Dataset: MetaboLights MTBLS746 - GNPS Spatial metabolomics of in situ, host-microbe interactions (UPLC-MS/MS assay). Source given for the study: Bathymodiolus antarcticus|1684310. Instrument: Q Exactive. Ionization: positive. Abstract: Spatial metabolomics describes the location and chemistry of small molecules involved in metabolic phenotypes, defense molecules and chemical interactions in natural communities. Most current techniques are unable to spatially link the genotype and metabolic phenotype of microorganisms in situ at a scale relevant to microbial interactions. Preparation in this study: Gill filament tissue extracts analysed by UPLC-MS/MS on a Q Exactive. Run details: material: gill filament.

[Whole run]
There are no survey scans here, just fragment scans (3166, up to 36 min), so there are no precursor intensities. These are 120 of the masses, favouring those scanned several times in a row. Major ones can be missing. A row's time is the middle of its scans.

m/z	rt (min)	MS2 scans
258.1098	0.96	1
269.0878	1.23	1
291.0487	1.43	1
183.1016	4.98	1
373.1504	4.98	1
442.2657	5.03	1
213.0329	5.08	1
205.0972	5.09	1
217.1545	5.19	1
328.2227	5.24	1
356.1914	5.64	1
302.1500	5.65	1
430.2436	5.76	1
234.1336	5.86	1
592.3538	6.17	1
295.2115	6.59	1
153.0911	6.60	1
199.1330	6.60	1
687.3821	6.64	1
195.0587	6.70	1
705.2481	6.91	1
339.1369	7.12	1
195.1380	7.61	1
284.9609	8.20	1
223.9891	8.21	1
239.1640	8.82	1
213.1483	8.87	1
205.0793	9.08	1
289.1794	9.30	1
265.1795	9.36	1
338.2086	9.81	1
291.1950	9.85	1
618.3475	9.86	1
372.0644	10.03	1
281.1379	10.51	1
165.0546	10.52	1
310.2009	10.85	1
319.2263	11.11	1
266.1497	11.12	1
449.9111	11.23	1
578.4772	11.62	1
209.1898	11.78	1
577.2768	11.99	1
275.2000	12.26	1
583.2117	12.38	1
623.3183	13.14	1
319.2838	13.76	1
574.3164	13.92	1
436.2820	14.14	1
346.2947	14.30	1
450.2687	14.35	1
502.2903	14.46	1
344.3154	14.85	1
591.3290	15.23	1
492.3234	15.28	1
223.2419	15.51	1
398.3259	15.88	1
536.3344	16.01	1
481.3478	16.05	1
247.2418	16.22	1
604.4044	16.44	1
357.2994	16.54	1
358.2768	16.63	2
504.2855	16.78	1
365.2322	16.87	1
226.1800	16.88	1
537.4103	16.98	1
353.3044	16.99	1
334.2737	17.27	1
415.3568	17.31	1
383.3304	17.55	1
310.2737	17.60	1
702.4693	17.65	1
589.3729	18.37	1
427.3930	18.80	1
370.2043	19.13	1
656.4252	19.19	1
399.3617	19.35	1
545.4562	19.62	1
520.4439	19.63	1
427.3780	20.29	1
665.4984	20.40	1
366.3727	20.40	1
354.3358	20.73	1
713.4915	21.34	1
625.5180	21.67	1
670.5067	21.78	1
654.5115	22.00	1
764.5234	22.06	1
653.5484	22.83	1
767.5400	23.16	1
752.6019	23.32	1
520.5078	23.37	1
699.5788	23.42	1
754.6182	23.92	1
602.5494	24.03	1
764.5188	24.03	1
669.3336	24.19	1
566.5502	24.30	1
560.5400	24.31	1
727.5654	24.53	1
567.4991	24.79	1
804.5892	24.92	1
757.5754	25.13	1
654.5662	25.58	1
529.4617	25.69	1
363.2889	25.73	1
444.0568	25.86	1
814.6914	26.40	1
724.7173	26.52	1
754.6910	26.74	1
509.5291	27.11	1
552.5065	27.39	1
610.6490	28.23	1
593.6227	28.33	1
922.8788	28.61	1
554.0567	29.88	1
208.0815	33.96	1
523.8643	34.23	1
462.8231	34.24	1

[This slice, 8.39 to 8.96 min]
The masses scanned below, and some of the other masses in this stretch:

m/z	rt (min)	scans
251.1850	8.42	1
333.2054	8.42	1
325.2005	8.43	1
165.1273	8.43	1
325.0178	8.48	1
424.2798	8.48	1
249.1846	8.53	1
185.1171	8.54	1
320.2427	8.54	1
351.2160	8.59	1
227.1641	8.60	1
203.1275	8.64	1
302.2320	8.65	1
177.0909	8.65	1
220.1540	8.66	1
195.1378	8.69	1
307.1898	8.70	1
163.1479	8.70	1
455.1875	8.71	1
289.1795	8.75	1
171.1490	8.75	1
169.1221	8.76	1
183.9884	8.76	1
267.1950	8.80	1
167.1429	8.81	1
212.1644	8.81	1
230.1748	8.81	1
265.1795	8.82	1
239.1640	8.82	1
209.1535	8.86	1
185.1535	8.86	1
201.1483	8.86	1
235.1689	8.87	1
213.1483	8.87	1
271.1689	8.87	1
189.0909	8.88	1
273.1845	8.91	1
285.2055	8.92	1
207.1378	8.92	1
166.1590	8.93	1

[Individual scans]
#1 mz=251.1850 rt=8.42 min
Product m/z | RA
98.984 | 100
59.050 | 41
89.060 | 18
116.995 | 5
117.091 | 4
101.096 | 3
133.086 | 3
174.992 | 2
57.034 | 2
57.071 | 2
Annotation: Ion C12H27O5+, likely [M+H]+ of C12H26O5; structure open. Some main peaks are unassigned, so the spectrum may be mixed.

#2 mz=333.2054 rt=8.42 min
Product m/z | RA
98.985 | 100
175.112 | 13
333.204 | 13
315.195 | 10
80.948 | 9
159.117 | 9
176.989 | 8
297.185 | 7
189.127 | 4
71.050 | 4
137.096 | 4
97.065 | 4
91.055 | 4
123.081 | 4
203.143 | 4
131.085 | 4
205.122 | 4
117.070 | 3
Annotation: The ion is C20H29O4+. Some main peaks are unassigned, so the spectrum may be mixed.

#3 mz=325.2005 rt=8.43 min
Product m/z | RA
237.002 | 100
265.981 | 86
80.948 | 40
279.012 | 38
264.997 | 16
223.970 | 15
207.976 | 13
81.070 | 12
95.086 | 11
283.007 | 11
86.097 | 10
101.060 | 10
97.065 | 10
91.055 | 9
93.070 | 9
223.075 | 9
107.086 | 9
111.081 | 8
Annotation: Fragments with one fitting formula: 111.081 C7H11O+, 107.086 C8H11+, 101.060 C5H9O2+, 97.065 C6H9O+, 95.086 C7H11+, 93.070 C7H9+, 91.055 C7H7+, 86.097 C5H12N+, 81.070 C6H9+. No confident formula. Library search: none.

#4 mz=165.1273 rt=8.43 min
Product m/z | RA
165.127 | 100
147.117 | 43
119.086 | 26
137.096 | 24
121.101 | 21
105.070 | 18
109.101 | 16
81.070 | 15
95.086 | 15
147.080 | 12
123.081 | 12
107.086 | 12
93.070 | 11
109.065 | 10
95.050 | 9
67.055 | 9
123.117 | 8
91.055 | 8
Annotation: The ion is C11H17O+. Likely class: Organooxygen compounds.
Assigned peaks:
  m/z 67.055 C5H7+ loss of C6H10O
  m/z 81.070 C6H9+ loss of C5H8O
  m/z 91.055 C7H7+ loss of C4H10O
  m/z 93.070 C7H9+ loss of C4H8O
  m/z 95.050 C6H7O+ loss of C5H10
  m/z 95.086 C7H11+ loss of C4H6O
  m/z 105.070 C8H9+ loss of C3H8O
  m/z 107.086 C8H11+ loss of C3H6O
  m/z 109.065 C7H9O+ loss of C4H8
  m/z 109.101 C8H13+ loss of C3H4O
  m/z 119.086 C9H11+ loss of C2H6O
  m/z 121.101 C9H13+ loss of C2H4O
  m/z 123.081 C8H11O+ loss of C3H6
  m/z 123.117 C9H15+ loss of C2H2O
  m/z 137.096 C9H13O+ loss of C2H4
  m/z 147.117 C11H15+ loss of H2O
  m/z 165.127 C11H17O+ precursor

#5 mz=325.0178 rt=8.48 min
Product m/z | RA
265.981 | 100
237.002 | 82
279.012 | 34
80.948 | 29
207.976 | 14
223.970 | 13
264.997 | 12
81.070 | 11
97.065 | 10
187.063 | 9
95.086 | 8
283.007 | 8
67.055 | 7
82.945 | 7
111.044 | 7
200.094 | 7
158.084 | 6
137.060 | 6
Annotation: Mass differences fit CH2O2 to 279.012, C2H4O2 to 264.997. Fragments with one fitting formula: 111.044 C6H7O2+, 97.065 C6H9O+, 95.086 C7H11+, 81.070 C6H9+, 67.055 C5H7+. Candidate ion formulas, none certain: C7H10N4O9P+, score 0.38. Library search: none.

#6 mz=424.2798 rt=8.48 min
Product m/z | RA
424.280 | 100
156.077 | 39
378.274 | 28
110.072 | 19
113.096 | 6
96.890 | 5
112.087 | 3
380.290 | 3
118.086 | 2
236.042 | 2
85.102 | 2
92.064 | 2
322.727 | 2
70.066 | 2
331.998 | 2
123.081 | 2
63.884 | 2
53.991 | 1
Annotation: Ion C22H38N3O5+, likely [M+H]+ of C22H37N3O5; structure open. Likely class: Carboxylic acids and derivatives.
Chance of each structure for C22H37N3O5 [M+H]+:
  O=C(O)CCCCCCCCCCCCCCC(=O)NC(Cc1cnc[nH]1)C(=O)O (in silico) (0.20)
  something else (0.80)
Assigned peaks:
  m/z 70.066 C4H8N+
  m/z 85.102 C6H13+
  m/z 110.072 C5H8N3+
  m/z 112.087 C5H10N3+
  m/z 113.096 C7H13O+
  m/z 118.086 C5H12NO2+
  m/z 123.081 C8H11O+
  m/z 156.077 C6H10N3O2+
  m/z 424.280 C22H38N3O5+ precursor

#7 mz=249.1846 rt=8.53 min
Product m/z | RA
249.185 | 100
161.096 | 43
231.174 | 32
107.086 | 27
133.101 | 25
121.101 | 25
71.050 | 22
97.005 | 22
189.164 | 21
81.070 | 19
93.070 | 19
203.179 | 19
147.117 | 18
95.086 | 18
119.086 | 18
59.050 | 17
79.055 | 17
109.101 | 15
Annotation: The ion is C16H25O2+.
Assigned peaks:
  m/z 59.050 C3H7O+
  m/z 71.050 C4H7O+
  m/z 79.055 C6H7+
  m/z 81.070 C6H9+
  m/z 93.070 C7H9+
  m/z 95.086 C7H11+
  m/z 107.086 C8H11+
  m/z 109.101 C8H13+
  m/z 119.086 C9H11+
  m/z 121.101 C9H13+
  m/z 133.101 C10H13+
  m/z 147.117 C11H15+
  m/z 161.096 C11H13O+ loss of C5H12O
  m/z 189.164 C14H21+ loss of C2H4O2
  m/z 203.179 C15H23+ loss of CH2O2
  m/z 249.185 C16H25O2+ precursor

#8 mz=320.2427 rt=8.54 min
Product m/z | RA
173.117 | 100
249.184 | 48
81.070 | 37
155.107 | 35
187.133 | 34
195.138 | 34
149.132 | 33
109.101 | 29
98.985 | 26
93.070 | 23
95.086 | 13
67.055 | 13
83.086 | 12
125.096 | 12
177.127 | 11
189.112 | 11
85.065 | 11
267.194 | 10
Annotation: Tentatively the lipid FA 16:1;O3 (C16H30O5, [M+NH4]+).
Assigned peaks:
  m/z 67.055 C5H7+
  m/z 81.070 C6H9+
  m/z 83.086 C6H11+
  m/z 85.065 C5H9O+
  m/z 93.070 C7H9+
  m/z 95.086 C7H11+
  m/z 109.101 C8H13+
  m/z 125.096 C8H13O+
  m/z 149.132 C11H17+
  m/z 155.107 C9H15O2+
  m/z 173.117 C9H17O3+
  m/z 187.133 C10H19O3+
  m/z 189.112 C9H17O4+

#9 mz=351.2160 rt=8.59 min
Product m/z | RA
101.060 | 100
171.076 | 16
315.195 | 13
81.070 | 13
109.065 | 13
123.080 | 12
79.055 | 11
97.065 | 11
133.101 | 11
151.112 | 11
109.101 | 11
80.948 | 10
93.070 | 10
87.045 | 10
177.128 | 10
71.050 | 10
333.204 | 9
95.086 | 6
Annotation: The ion is C20H31O5+.
Assigned peaks:
  m/z 71.050 C4H7O+
  m/z 79.055 C6H7+
  m/z 81.070 C6H9+
  m/z 87.045 C4H7O2+
  m/z 93.070 C7H9+
  m/z 95.086 C7H11+
  m/z 97.065 C6H9O+
  m/z 101.060 C5H9O2+
  m/z 109.065 C7H9O+
  m/z 109.101 C8H13+
  m/z 123.080 C8H11O+
  m/z 133.101 C10H13+
  m/z 151.112 C10H15O+
  m/z 177.128 C12H17O+

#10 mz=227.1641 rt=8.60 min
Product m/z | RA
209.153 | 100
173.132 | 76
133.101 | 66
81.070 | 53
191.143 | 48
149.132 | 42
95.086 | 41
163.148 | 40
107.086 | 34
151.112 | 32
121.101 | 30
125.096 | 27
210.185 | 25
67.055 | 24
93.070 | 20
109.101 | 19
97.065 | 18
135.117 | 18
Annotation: Ion C13H23O3+, likely [M+H]+ of C13H22O3; structure open.
Chance of each structure for C13H22O3 [M+H]+:
  tridecane-2,7,12-trione, CC(=O)CCCCC(=O)CCCCC(C)=O (0.21)
  something else (0.79)
Assigned peaks:
  m/z 67.055 C5H7+
  m/z 81.070 C6H9+
  m/z 93.070 C7H9+
  m/z 95.086 C7H11+
  m/z 97.065 C6H9O+
  m/z 107.086 C8H11+
  m/z 109.101 C8H13+
  m/z 121.101 C9H13+
  m/z 125.096 C8H13O+
  m/z 133.101 C10H13+
  m/z 135.117 C10H15+ loss of C3H8O3
  m/z 149.132 C11H17+ loss of C2H6O3
  m/z 151.112 C10H15O+ loss of C3H8O2
  m/z 163.148 C12H19+ loss of CH2O2 + H2O
  m/z 173.132 C13H17+ loss of 3 H2O
  m/z 191.143 C13H19O+ loss of 2 H2O
  m/z 209.153 C13H21O2+ loss of H2O

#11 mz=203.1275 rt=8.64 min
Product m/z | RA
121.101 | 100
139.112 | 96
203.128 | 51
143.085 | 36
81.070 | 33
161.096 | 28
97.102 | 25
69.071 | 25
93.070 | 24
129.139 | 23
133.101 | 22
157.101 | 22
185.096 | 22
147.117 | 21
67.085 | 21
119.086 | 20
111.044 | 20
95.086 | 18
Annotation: Ion C10H19O4+, likely [M+H]+ of C10H18O4; structure open.
Chance of each structure for C10H18O4 [M+H]+:
  Sebacic acid, O=C(O)CCCCCCCCC(=O)O (0.20)
  something else (0.80)
Assigned peaks:
  m/z 69.071 C5H9+
  m/z 81.070 C6H9+
  m/z 93.070 C7H9+
  m/z 95.086 C7H11+
  m/z 97.102 C7H13+
  m/z 111.044 C6H7O2+
  m/z 119.086 C9H11+
  m/z 121.101 C9H13+
  m/z 139.112 C9H15O+ loss of CH2O2 + H2O
  m/z 203.128 C10H19O4+ precursor

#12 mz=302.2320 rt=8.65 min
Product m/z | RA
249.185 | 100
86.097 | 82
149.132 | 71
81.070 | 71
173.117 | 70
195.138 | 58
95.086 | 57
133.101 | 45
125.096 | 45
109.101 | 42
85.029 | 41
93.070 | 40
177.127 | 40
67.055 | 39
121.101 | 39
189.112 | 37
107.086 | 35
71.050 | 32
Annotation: The ion is C16H32NO4+.
Assigned peaks:
  m/z 67.055 C5H7+
  m/z 71.050 C4H7O+
  m/z 81.070 C6H9+
  m/z 85.029 C4H5O2+
  m/z 93.070 C7H9+
  m/z 95.086 C7H11+
  m/z 107.086 C8H11+
  m/z 109.101 C8H13+
  m/z 121.101 C9H13+
  m/z 125.096 C8H13O+
  m/z 133.101 C10H13+
  m/z 149.132 C11H17+
  m/z 173.117 C9H17O3+
  m/z 189.112 C9H17O4+
  m/z 249.185 C16H25O2+ loss of 2 H2O + NH3

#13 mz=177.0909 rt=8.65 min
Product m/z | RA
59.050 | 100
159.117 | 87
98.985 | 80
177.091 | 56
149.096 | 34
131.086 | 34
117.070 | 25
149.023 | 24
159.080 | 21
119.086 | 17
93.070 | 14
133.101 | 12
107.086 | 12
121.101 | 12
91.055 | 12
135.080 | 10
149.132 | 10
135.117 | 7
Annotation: The ion is C11H13O2+.
Chance of each structure for C11H12O2 [M+H]+:
  Cinnamyl acetate, CC(=O)OCC=Cc1ccccc1 (0.19)
  something else (0.81)
Assigned peaks:
  m/z 59.050 C3H7O+
  m/z 91.055 C7H7+ loss of C4H6O2
  m/z 93.070 C7H9+ loss of C4H4O2
  m/z 107.086 C8H11+ loss of C3H2O2
  m/z 117.070 C9H9+ loss of C2H4O2
  m/z 119.086 C9H11+ loss of C2H2O2
  m/z 121.101 C9H13+ loss of C2O2
  m/z 131.086 C10H11+ loss of CH2O2
  m/z 133.101 C10H13+ loss of CO2
  m/z 135.080 C9H11O+ loss of C2H2O
  m/z 149.096 C10H13O+ loss of CO
  m/z 159.080 C11H11O+ loss of H2O
  m/z 177.091 C11H13O2+ precursor

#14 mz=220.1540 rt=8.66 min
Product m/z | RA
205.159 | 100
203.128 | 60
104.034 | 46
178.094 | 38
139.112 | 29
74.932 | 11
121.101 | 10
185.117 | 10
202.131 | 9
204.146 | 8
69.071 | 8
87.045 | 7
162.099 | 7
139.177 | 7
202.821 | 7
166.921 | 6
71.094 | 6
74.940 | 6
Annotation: Appears at about the same time as scan 11, and the two masses fit one molecule, C10H18O4, as [M+H]+ there and [M+NH4]+ here. The ion is then C10H22NO4+.

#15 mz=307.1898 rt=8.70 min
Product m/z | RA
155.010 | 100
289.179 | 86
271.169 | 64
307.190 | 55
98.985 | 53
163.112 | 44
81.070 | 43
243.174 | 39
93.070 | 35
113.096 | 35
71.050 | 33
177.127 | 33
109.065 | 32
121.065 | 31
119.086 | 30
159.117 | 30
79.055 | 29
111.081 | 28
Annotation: The ion is C18H27O4+.
Assigned peaks:
  m/z 71.050 C4H7O+
  m/z 79.055 C6H7+
  m/z 81.070 C6H9+
  m/z 93.070 C7H9+
  m/z 109.065 C7H9O+
  m/z 111.081 C7H11O+
  m/z 113.096 C7H13O+
  m/z 119.086 C9H11+
  m/z 121.065 C8H9O+
  m/z 159.117 C12H15+
  m/z 163.112 C11H15O+
  m/z 177.127 C12H17O+
  m/z 243.174 C17H23O+ loss of CH2O2 + H2O
  m/z 271.169 C18H23O2+ loss of 2 H2O
  m/z 307.190 C18H27O4+ precursor

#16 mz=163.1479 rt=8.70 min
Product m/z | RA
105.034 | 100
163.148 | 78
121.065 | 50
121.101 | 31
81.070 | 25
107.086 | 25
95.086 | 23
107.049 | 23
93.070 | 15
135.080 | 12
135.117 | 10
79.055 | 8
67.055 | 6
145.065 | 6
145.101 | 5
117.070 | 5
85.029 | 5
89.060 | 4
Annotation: The ion is C12H19+.

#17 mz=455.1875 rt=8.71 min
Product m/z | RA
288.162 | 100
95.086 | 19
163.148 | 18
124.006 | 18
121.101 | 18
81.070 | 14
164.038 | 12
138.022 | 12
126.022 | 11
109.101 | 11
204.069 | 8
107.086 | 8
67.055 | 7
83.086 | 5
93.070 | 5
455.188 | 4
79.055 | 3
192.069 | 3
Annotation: The ion is C20H32NaO10+. Another ion of the same compound would help confirm this. Some main peaks are unassigned, so the spectrum may be mixed.

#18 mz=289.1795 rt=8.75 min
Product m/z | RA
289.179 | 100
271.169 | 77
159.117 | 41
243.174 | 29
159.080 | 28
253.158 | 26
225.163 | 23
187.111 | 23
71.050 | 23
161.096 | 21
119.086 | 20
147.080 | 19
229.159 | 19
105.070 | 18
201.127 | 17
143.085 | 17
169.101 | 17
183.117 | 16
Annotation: The ion is C18H25O3+.
Chance of each structure for C18H26O4 [M+H-H2O]+:
  CCC=CCC1=C(C=CC(O)CCCCC(=O)O)CCC1=O (0.09)
  CCC(O)C=CC1C(=O)C=CC1CC=CCCCCC(=O)O (0.07)
  CCC(O)C=CC1C=CC(=O)C1CC=CCCCCC(=O)O (0.05)
  something else (0.79)
Assigned peaks:
  m/z 71.050 C4H7O+
  m/z 105.070 C8H9+
  m/z 119.086 C9H11+
  m/z 143.085 C11H11+
  m/z 147.080 C10H11O+
  m/z 159.080 C11H11O+
  m/z 159.117 C12H15+
  m/z 161.096 C11H13O+
  m/z 169.101 C13H13+
  m/z 183.117 C14H15+
  m/z 187.111 C13H15O+
  m/z 201.127 C14H17O+ loss of C4H8O2
  m/z 225.163 C17H21+ loss of CH2O2 + H2O
  m/z 229.159 C16H21O+ loss of C2H4O2
  m/z 243.174 C17H23O+ loss of CH2O2
  m/z 289.179 C18H25O3+ precursor

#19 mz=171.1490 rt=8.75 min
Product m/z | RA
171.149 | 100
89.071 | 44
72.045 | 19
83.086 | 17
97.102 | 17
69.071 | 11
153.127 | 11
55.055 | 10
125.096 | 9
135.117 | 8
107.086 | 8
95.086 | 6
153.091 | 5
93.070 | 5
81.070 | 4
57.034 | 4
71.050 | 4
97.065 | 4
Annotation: [M+H]+ of C9H18N2O; best candidate, uncertain: 3-Cyclohexyl-1,1-dimethylurea, CN(C)C(=O)NC1CCCCC1.
Chance of each structure for C9H18N2O [M+H]+:
  3-Cyclohexyl-1,1-dimethylurea, CN(C)C(=O)NC1CCCCC1 (0.55)
  something else (0.45)
Assigned peaks:
  m/z 55.055 C4H7+
  m/z 57.034 C3H5O+
  m/z 69.071 C5H9+
  m/z 71.050 C4H7O+
  m/z 72.045 C3H6NO+ loss of C6H13N
  m/z 81.070 C6H9+ loss of C3H10N2O
  m/z 83.086 C6H11+ loss of C3H8N2O
  m/z 89.071 C3H9N2O+ loss of C6H10
  m/z 93.070 C7H9+
  m/z 95.086 C7H11+ loss of C2H8N2O
  m/z 97.065 C6H9O+ loss of C3H10N2
  m/z 97.102 C7H13+ loss of C2H6N2O
  m/z 107.086 C8H11+
  m/z 125.096 C8H13O+ loss of CH6N2
  m/z 171.149 C9H19N2O+ precursor

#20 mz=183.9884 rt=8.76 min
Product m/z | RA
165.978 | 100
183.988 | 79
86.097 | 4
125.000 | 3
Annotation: Ion formula probably C7H6NOS2+.
Chance of each structure for C7H5NOS2 [M+H]+:
  2-hydroxysulfanyl-1,3-benzothiazole, OSc1nc2ccccc2s1 (0.42)
  something else (0.58)
Assigned peaks:
  m/z 165.978 C7H4NS2+ loss of H2O
  m/z 183.988 C7H6NOS2+ precursor

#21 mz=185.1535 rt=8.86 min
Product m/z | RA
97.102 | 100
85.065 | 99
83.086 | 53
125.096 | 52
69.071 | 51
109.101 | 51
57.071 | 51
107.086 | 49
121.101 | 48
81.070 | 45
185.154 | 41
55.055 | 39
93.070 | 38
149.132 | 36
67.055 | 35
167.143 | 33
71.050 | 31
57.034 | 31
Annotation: Ion C11H21O2+, likely [M+H]+ of C11H20O2; structure open.
Assigned peaks:
  m/z 55.055 C4H7+
  m/z 57.034 C3H5O+
  m/z 57.071 C4H9+
  m/z 67.055 C5H7+
  m/z 69.071 C5H9+
  m/z 71.050 C4H7O+
  m/z 81.070 C6H9+
  m/z 83.086 C6H11+
  m/z 85.065 C5H9O+
  m/z 93.070 C7H9+
  m/z 97.102 C7H13+ loss of C4H8O2
  m/z 107.086 C8H11+
  m/z 109.101 C8H13+ loss of C3H8O2
  m/z 121.101 C9H13+
  m/z 125.096 C8H13O+ loss of C3H8O
  m/z 149.132 C11H17+ loss of 2 H2O
  m/z 167.143 C11H19O+ loss of H2O
  m/z 185.154 C11H21O2+ precursor

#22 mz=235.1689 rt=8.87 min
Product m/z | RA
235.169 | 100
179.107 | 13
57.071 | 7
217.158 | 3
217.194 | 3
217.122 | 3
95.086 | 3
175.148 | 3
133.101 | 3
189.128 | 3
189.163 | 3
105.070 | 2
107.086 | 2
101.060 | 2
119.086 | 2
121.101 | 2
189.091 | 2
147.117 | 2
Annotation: The ion is C15H23O2+. This scan alone may not settle the call.
Assigned peaks:
  m/z 57.071 C4H9+
  m/z 95.086 C7H11+
  m/z 101.060 C5H9O2+
  m/z 105.070 C8H9+
  m/z 107.086 C8H11+
  m/z 119.086 C9H11+
  m/z 121.101 C9H13+
  m/z 133.101 C10H13+
  m/z 147.117 C11H15+ loss of C4H8O2
  m/z 175.148 C13H19+ loss of C2H4O2
  m/z 179.107 C11H15O2+ loss of C4H8
  m/z 189.128 C13H17O+ loss of C2H6O
  m/z 189.163 C14H21+ loss of CH2O2
  m/z 217.158 C15H21O+ loss of H2O
  m/z 235.169 C15H23O2+ precursor

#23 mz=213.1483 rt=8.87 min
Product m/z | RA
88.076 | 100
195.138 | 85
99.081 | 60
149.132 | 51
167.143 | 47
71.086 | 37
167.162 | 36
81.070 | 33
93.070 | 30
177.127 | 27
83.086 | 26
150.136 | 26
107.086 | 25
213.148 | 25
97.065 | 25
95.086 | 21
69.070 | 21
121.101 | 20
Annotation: Ion C12H21O3+, likely [M+H]+ of C12H20O3; structure open.
Assigned peaks:
  m/z 69.070 C5H9+
  m/z 71.086 C5H11+
  m/z 81.070 C6H9+
  m/z 83.086 C6H11+
  m/z 93.070 C7H9+
  m/z 95.086 C7H11+
  m/z 97.065 C6H9O+
  m/z 99.081 C6H11O+
  m/z 107.086 C8H11+
  m/z 121.101 C9H13+ loss of C3H8O3
  m/z 149.132 C11H17+ loss of CH2O2 + H2O
  m/z 167.143 C11H19O+ loss of CH2O2
  m/z 177.127 C12H17O+ loss of 2 H2O
  m/z 195.138 C12H19O2+ loss of H2O
  m/z 213.148 C12H21O3+ precursor

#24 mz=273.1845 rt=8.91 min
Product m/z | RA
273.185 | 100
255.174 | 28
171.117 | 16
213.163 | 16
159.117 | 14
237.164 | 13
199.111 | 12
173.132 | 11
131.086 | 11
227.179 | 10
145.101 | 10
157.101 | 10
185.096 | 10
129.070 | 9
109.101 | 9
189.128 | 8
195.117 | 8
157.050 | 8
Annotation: The ion is C18H25O2+.
Assigned peaks:
  m/z 109.101 C8H13+
  m/z 129.070 C10H9+
  m/z 131.086 C10H11+
  m/z 145.101 C11H13+
  m/z 157.101 C12H13+
  m/z 159.117 C12H15+
  m/z 171.117 C13H15+
  m/z 173.132 C13H17+
  m/z 185.096 C13H13O+ loss of C5H12O
  m/z 189.128 C13H17O+ loss of C5H8O
  m/z 195.117 C15H15+
  m/z 199.111 C14H15O+ loss of C4H10O
  m/z 213.163 C16H21+ loss of C2H4O2
  m/z 227.179 C17H23+ loss of CH2O2
  m/z 237.164 C18H21+ loss of 2 H2O
  m/z 255.174 C18H23O+ loss of H2O
  m/z 273.185 C18H25O2+ precursor

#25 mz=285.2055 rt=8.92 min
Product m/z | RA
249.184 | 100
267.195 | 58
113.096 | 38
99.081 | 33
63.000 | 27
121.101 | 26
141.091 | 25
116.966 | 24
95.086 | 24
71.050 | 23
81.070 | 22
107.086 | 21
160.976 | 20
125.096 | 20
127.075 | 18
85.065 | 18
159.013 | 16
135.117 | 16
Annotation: The ion is C16H29O4+.
Assigned peaks:
  m/z 71.050 C4H7O+
  m/z 81.070 C6H9+
  m/z 85.065 C5H9O+
  m/z 95.086 C7H11+
  m/z 99.081 C6H11O+
  m/z 107.086 C8H11+
  m/z 113.096 C7H13O+
  m/z 121.101 C9H13+
  m/z 125.096 C8H13O+
  m/z 127.075 C7H11O2+
  m/z 135.117 C10H15+
  m/z 141.091 C8H13O2+

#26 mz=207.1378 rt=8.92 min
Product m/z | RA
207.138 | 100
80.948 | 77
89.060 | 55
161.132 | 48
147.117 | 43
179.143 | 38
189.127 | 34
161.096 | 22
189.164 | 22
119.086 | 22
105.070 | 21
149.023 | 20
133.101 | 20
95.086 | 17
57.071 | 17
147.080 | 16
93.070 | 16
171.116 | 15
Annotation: The ion is C13H19O2+.
Assigned peaks:
  m/z 57.071 C4H9+
  m/z 93.070 C7H9+
  m/z 95.086 C7H11+
  m/z 105.070 C8H9+
  m/z 119.086 C9H11+ loss of C4H8O2
  m/z 133.101 C10H13+ loss of C3H6O2
  m/z 147.080 C10H11O+ loss of C3H8O
  m/z 147.117 C11H15+ loss of C2H4O2
  m/z 161.096 C11H13O+ loss of C2H6O
  m/z 161.132 C12H17+ loss of CH2O2
  m/z 171.116 C13H15+ loss of 2 H2O
  m/z 179.143 C12H19O+ loss of CO
  m/z 189.127 C13H17O+ loss of H2O
  m/z 207.138 C13H19O2+ precursor

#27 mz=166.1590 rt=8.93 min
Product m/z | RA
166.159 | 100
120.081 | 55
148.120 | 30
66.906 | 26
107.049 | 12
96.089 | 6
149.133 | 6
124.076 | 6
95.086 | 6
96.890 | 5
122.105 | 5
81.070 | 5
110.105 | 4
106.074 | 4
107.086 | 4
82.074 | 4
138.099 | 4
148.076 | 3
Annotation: Ion formula probably C11H20N+. This scan alone may not settle the call.

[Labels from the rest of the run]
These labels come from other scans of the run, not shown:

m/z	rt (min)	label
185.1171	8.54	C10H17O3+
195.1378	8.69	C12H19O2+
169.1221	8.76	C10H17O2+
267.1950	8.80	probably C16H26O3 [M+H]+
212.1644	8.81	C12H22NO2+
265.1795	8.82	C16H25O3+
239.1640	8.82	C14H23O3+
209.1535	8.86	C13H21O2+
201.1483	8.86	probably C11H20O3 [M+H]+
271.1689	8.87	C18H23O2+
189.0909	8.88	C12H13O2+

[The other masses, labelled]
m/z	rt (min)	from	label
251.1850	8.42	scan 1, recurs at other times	probably C12H26O5 [M+H]+ (the spectrum may be mixed) (perhaps background, or a peak's tail)
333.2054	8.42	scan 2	probably C20H29O4+ (the spectrum may be mixed)
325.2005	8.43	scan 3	unknown
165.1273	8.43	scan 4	C11H17O+
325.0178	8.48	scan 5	unknown
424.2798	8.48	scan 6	probably C22H37N3O5 [M+H]+
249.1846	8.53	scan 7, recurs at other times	C16H25O2+ (perhaps background, or a peak's tail)
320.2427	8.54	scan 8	tentatively FA 16:1;O3, C16H30O5 [M+NH4]+
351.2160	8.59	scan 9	C20H31O5+
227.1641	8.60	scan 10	probably C13H22O3 [M+H]+
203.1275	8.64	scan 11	probably C10H18O4 [M+H]+
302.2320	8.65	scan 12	C16H32NO4+
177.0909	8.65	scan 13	C11H13O2+
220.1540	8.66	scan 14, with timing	probably [M+NH4]+ of the molecule that gives 203.1275 (C10H18O4)
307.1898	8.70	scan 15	C18H27O4+
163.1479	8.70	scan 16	probably C12H19+
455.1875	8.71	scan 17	probably C20H32NaO10+ (the spectrum may be mixed)
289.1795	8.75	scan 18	C18H25O3+
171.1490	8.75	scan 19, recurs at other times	tentatively 3-Cyclohexyl-1,1-dimethylurea, C9H18N2O [M+H]+ (perhaps background, or a peak's tail)
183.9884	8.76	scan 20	tentatively C7H6NOS2+
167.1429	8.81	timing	probably [M+H-H2O]+ of the molecule that gives 185.1535 (C11H20O2)
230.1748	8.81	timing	probably [M+NH4]+ of the molecule that gives 213.1483 (C12H20O3)
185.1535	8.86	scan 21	probably C11H20O2 [M+H]+
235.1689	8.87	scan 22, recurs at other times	probably C15H23O2+ (perhaps background, or a peak's tail)
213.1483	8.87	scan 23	probably C12H20O3 [M+H]+
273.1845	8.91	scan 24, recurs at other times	C18H25O2+ (perhaps background, or a peak's tail)
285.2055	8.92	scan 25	C16H29O4+
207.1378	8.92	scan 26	C13H19O2+
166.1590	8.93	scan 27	tentatively C11H20N+

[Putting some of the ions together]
- At 8.64 min, 2 masses probably come from one molecule, C10H18O4: 203.1275 [M+H]+ and 220.1540 [M+NH4]+.
- At 8.86 min, 2 masses probably come from one molecule, C11H20O2: 185.1535 [M+H]+ and 167.1429 [M+H-H2O]+.
- At 8.87 min, 2 masses probably come from one molecule, C12H20O3: 213.1483 [M+H]+ and 230.1748 [M+NH4]+.